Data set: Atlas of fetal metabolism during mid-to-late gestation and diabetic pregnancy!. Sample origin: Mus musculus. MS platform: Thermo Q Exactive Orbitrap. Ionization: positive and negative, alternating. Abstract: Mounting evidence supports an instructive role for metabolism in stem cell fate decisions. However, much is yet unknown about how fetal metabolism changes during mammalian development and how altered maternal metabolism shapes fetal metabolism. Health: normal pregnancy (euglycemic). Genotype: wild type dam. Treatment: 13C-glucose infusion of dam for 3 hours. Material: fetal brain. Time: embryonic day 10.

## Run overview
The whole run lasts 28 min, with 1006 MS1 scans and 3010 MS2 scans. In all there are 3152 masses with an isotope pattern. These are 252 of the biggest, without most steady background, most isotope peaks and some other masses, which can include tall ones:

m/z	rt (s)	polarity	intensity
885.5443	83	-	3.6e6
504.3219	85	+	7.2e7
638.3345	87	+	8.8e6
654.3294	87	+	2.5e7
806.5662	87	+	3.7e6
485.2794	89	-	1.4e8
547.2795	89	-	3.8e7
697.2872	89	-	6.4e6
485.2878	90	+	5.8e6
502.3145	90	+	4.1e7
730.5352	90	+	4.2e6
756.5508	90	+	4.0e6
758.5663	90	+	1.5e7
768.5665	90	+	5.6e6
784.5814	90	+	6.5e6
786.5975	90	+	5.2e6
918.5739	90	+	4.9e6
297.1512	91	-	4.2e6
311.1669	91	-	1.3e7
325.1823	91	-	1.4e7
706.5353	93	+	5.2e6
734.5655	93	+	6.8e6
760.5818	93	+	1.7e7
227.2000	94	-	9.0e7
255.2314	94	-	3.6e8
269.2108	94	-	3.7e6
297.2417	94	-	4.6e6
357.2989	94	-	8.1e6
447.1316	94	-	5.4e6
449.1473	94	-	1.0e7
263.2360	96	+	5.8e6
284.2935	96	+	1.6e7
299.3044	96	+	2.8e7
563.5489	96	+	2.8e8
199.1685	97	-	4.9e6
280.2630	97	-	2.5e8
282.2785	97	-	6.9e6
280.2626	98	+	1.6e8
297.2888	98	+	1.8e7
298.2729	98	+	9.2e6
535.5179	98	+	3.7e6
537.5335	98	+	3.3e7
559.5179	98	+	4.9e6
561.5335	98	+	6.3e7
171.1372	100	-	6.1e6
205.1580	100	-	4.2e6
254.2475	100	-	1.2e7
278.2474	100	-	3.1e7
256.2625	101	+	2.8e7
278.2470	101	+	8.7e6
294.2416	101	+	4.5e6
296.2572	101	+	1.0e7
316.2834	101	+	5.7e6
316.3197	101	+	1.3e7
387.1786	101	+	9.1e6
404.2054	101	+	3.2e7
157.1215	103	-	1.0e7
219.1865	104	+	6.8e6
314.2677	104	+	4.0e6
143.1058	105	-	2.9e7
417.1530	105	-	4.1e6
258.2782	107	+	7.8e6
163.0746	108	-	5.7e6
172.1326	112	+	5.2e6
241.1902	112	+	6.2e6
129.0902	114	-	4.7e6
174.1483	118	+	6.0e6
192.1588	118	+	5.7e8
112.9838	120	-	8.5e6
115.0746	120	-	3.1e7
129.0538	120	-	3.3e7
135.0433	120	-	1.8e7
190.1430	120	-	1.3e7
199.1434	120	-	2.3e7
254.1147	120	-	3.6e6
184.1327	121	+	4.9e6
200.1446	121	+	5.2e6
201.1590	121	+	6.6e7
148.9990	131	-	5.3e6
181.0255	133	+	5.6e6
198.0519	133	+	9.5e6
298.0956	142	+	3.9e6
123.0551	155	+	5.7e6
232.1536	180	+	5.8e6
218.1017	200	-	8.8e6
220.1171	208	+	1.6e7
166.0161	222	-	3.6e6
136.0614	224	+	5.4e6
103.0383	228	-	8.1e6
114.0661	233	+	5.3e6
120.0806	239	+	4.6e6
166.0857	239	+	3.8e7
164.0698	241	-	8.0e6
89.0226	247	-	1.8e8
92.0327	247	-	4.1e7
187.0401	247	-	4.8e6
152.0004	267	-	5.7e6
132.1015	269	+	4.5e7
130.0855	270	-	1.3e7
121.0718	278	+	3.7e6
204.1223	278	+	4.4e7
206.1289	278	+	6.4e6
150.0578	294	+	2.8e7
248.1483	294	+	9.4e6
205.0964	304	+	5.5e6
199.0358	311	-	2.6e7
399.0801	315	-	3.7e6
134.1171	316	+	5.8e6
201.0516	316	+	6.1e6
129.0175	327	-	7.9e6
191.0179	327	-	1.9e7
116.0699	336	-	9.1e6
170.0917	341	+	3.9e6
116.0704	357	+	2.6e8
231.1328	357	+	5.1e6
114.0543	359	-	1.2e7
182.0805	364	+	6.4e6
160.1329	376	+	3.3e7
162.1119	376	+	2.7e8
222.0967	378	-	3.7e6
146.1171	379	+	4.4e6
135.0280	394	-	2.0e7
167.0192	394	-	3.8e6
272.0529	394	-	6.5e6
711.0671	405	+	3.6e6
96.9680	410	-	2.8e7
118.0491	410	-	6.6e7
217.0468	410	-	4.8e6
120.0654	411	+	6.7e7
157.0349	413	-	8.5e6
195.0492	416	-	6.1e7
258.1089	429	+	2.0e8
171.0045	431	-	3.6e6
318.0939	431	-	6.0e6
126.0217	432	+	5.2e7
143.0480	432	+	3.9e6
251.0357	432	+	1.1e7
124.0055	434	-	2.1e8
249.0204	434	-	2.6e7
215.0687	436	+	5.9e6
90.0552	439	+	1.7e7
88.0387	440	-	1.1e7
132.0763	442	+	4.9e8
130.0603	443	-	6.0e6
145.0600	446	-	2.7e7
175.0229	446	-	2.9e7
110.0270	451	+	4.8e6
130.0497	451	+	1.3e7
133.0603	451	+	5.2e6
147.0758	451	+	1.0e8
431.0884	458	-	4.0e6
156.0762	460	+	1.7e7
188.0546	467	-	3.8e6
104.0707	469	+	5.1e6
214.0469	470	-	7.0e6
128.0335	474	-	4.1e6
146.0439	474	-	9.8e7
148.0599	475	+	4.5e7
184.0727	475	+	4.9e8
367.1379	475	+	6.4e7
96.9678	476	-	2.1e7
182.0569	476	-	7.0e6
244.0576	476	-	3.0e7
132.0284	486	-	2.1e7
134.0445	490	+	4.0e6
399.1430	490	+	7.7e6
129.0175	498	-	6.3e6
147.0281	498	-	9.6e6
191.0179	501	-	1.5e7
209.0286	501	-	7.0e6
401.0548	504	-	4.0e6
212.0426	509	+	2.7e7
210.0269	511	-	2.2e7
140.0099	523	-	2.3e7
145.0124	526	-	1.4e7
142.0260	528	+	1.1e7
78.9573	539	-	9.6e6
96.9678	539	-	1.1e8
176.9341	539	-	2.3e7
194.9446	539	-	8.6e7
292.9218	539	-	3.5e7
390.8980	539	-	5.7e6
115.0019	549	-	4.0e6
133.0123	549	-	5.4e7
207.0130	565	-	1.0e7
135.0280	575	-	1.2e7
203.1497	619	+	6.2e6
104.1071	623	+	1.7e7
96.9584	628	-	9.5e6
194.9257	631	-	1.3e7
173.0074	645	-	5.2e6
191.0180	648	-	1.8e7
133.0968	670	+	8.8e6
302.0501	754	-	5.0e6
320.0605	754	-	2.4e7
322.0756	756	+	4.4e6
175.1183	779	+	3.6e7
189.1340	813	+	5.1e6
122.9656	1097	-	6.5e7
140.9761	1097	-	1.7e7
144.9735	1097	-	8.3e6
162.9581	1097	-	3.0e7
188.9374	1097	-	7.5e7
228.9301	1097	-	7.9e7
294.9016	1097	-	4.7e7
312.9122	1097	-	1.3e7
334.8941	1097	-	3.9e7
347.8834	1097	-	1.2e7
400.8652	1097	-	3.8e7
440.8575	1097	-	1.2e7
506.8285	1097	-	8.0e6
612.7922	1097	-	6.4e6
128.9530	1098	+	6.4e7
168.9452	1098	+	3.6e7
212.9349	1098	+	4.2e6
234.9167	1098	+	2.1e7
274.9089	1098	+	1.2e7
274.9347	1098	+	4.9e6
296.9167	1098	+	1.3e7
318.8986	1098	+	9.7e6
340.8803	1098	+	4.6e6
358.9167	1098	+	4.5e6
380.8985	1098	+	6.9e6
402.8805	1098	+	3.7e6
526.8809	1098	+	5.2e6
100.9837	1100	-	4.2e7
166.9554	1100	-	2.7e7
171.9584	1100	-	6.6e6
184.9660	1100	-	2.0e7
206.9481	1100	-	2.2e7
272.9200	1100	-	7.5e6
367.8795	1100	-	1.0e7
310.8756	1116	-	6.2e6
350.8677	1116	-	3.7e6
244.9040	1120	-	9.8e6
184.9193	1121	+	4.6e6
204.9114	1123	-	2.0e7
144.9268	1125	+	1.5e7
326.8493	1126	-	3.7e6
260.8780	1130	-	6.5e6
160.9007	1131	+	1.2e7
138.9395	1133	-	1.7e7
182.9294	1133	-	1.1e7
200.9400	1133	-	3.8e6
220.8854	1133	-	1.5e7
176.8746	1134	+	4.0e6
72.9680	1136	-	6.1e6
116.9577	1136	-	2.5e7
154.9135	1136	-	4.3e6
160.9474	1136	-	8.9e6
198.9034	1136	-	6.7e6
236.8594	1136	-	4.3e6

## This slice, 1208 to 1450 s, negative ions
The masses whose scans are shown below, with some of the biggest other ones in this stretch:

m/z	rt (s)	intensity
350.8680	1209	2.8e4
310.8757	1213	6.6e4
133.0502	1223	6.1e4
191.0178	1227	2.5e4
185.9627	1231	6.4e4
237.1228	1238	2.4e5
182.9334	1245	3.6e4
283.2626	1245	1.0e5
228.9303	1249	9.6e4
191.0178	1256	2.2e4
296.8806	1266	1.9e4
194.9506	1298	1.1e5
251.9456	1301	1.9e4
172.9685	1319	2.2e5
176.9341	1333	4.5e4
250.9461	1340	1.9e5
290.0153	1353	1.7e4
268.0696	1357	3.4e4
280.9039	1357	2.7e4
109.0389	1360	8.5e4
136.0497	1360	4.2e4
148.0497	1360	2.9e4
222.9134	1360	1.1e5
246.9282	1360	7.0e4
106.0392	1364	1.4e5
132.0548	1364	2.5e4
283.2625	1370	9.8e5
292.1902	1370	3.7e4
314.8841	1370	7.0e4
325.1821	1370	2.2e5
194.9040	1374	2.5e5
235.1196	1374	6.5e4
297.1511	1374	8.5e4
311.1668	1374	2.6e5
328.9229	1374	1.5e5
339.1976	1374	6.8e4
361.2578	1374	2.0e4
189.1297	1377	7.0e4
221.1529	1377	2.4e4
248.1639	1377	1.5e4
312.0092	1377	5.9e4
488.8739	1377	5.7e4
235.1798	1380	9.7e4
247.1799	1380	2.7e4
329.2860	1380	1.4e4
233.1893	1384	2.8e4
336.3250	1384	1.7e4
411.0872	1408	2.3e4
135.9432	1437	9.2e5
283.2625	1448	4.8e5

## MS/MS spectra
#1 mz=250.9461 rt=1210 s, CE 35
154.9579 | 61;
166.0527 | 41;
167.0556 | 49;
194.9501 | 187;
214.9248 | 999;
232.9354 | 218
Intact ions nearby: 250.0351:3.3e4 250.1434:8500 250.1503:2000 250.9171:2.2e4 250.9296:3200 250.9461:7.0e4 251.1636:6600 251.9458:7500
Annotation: Reads as inorganic or metal-containing ion.

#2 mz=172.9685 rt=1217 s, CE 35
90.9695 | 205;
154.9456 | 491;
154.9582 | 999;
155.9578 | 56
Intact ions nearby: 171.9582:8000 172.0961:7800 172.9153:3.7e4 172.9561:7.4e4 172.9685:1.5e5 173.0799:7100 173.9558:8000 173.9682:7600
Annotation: Reads as inorganic or metal-containing ion.

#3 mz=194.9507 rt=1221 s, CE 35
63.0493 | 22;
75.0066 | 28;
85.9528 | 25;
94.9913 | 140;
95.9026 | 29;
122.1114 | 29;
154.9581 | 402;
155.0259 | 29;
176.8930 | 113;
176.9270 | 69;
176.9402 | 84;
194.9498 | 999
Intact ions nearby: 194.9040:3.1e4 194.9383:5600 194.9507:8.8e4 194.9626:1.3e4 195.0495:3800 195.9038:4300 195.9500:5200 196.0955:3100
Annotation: Reads as inorganic or metal-containing ion.

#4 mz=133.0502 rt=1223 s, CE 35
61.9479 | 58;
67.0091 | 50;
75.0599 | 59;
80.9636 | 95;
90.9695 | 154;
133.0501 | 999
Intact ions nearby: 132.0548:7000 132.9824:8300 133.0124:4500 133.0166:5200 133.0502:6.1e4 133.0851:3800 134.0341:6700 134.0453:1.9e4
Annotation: Best ion formula, uncertain: C5H9O4-.

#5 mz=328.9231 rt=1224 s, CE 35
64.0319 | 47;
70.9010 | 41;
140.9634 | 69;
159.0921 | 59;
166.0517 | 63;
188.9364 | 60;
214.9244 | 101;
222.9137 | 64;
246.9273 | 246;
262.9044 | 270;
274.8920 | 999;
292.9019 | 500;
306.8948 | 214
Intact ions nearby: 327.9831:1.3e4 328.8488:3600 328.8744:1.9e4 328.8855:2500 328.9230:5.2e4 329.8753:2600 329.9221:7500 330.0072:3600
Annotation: Reads as inorganic or metal-containing ion.

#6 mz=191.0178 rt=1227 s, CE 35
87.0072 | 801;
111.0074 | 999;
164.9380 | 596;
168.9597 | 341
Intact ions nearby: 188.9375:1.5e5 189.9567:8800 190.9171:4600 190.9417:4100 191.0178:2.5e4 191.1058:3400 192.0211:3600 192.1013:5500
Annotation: Ion formula C6H7O7-; adduct and structure open. This scan alone may not settle the call. Much of the strong signal is not assigned to this ion.

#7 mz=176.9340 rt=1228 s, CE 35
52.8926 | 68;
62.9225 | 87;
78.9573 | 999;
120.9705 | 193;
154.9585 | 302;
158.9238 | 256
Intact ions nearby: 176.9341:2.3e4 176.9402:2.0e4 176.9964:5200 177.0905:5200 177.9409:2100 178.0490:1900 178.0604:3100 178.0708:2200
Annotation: Reads as inorganic or metal-containing ion. The spectrum may be mixed.

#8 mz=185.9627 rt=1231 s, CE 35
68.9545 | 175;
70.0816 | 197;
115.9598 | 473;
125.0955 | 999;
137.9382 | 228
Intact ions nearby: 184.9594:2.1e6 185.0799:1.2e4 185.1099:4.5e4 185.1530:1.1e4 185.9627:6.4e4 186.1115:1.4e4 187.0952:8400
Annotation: Reads as inorganic or metal-containing ion. This scan alone may not settle the call.

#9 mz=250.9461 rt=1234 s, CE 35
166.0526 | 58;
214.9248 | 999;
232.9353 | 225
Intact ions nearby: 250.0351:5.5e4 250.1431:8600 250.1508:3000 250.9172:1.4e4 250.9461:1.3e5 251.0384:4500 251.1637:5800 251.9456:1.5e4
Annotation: Reads as inorganic or metal-containing ion.

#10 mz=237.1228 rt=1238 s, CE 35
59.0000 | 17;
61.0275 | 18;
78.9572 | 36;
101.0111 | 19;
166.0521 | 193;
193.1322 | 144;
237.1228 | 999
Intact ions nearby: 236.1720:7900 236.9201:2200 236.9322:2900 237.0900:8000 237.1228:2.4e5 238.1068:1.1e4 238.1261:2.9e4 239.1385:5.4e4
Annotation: Best ion formula, uncertain: C12H17N2O3-. This scan alone may not settle the call.
Fragment ions:
- 166.0521: C8H8NO3- (C4H9N lost)
- 237.1228: C12H17N2O3- precursor

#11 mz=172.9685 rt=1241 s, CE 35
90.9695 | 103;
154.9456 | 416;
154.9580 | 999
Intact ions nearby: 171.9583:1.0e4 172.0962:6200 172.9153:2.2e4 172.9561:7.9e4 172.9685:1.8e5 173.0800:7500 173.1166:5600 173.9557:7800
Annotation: Reads as inorganic or metal-containing ion.

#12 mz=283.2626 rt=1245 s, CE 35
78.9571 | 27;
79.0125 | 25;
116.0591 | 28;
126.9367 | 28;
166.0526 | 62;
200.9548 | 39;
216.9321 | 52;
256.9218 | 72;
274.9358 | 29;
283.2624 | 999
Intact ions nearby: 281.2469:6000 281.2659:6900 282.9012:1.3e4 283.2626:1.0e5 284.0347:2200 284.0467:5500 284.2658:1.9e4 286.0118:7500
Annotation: Best ion formula, uncertain: C18H35O2-.

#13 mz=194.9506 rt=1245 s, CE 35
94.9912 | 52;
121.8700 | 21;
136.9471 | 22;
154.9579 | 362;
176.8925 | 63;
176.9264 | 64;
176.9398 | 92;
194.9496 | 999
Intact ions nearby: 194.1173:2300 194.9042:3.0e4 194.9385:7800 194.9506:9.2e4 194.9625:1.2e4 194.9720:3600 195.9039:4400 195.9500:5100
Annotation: Reads as inorganic or metal-containing ion.

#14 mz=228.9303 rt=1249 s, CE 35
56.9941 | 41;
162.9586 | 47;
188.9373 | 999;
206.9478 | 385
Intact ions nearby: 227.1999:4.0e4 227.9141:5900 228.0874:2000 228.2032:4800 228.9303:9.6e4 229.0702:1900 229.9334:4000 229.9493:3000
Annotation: Reads as inorganic or metal-containing ion.

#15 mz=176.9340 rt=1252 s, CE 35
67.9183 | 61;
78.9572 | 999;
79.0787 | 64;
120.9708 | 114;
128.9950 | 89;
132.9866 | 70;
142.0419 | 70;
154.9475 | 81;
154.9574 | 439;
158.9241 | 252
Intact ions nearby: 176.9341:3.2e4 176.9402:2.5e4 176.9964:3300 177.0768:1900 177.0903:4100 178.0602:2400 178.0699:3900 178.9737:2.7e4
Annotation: Reads as inorganic or metal-containing ion. The spectrum may be mixed.

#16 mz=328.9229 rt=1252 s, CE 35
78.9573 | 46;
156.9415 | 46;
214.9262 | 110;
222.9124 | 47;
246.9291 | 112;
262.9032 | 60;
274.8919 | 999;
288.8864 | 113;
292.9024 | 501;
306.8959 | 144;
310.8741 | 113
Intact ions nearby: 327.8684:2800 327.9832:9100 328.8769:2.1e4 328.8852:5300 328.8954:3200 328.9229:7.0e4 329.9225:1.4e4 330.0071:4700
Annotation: Reads as inorganic or metal-containing ion.

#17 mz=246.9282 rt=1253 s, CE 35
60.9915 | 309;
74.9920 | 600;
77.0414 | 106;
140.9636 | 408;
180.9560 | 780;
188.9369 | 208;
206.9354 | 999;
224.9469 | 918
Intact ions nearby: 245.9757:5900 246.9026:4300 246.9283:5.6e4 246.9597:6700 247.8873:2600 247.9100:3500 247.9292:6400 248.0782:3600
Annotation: Reads as inorganic or metal-containing ion.

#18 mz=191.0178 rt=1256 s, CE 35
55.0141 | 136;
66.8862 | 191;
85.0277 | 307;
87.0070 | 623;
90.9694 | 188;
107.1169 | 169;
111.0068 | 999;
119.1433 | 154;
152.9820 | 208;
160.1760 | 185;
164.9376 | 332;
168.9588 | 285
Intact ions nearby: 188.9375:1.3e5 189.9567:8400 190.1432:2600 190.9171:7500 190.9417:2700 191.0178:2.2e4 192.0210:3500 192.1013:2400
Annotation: Ion formula C6H7O7-; adduct and structure open. This scan alone may not settle the call. Much of the strong signal is not assigned to this ion.

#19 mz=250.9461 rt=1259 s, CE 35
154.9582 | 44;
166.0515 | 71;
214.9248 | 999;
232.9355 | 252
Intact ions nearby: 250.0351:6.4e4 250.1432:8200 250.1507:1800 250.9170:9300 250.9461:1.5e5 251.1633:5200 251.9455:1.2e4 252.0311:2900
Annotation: Reads as inorganic or metal-containing ion.

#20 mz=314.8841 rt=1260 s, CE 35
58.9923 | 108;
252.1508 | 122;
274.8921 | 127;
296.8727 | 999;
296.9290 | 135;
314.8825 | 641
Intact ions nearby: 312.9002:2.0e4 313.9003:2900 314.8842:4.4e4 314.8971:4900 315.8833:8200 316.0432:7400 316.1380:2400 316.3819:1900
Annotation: Reads as inorganic or metal-containing ion. This scan alone may not settle the call.

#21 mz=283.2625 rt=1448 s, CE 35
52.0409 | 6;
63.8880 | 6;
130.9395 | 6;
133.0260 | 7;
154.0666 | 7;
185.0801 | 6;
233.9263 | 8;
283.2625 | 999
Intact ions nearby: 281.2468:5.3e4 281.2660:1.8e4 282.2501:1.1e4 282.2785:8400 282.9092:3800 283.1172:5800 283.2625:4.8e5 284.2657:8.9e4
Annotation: Ion formula C18H35O2-; adduct and structure open. This scan alone may not settle the call.

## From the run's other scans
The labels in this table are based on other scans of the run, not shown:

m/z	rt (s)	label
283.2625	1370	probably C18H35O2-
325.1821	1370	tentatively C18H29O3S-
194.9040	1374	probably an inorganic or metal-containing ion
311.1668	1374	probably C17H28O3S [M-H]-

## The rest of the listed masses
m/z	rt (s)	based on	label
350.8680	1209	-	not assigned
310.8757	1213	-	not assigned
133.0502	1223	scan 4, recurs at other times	tentatively C5H9O4- (perhaps background, or a peak's tail)
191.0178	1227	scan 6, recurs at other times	probably C6H7O7- (the spectrum may be mixed) (perhaps background, or a peak's tail)
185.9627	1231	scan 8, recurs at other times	probably an inorganic or metal-containing ion (perhaps background, or a peak's tail)
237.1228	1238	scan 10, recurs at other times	tentatively C12H17N2O3- (perhaps background, or a peak's tail)
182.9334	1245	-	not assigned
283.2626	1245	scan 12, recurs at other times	tentatively C18H35O2- (perhaps background, or a peak's tail)
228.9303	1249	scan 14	probably an inorganic or metal-containing ion
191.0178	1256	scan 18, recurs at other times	probably C6H7O7- (the spectrum may be mixed) (perhaps background, or a peak's tail)
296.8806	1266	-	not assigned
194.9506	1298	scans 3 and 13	probably an inorganic or metal-containing ion
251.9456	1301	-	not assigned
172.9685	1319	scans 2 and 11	probably an inorganic or metal-containing ion
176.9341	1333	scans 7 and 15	probably an inorganic or metal-containing ion
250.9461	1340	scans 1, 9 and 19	probably an inorganic or metal-containing ion
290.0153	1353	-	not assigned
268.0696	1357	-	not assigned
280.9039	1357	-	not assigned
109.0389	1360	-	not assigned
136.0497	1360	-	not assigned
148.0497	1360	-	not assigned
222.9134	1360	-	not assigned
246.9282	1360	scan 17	probably an inorganic or metal-containing ion
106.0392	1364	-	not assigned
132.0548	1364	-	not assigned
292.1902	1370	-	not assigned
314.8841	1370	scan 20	probably an inorganic or metal-containing ion
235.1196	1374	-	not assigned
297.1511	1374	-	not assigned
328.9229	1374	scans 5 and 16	probably an inorganic or metal-containing ion
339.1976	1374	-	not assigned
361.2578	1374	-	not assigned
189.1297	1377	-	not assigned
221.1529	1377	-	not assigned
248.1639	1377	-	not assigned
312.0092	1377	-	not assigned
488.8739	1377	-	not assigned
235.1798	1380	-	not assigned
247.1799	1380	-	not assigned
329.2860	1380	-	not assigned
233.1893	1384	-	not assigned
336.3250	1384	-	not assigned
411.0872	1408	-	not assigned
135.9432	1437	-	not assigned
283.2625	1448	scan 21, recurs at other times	probably C18H35O2- (perhaps background, or a peak's tail)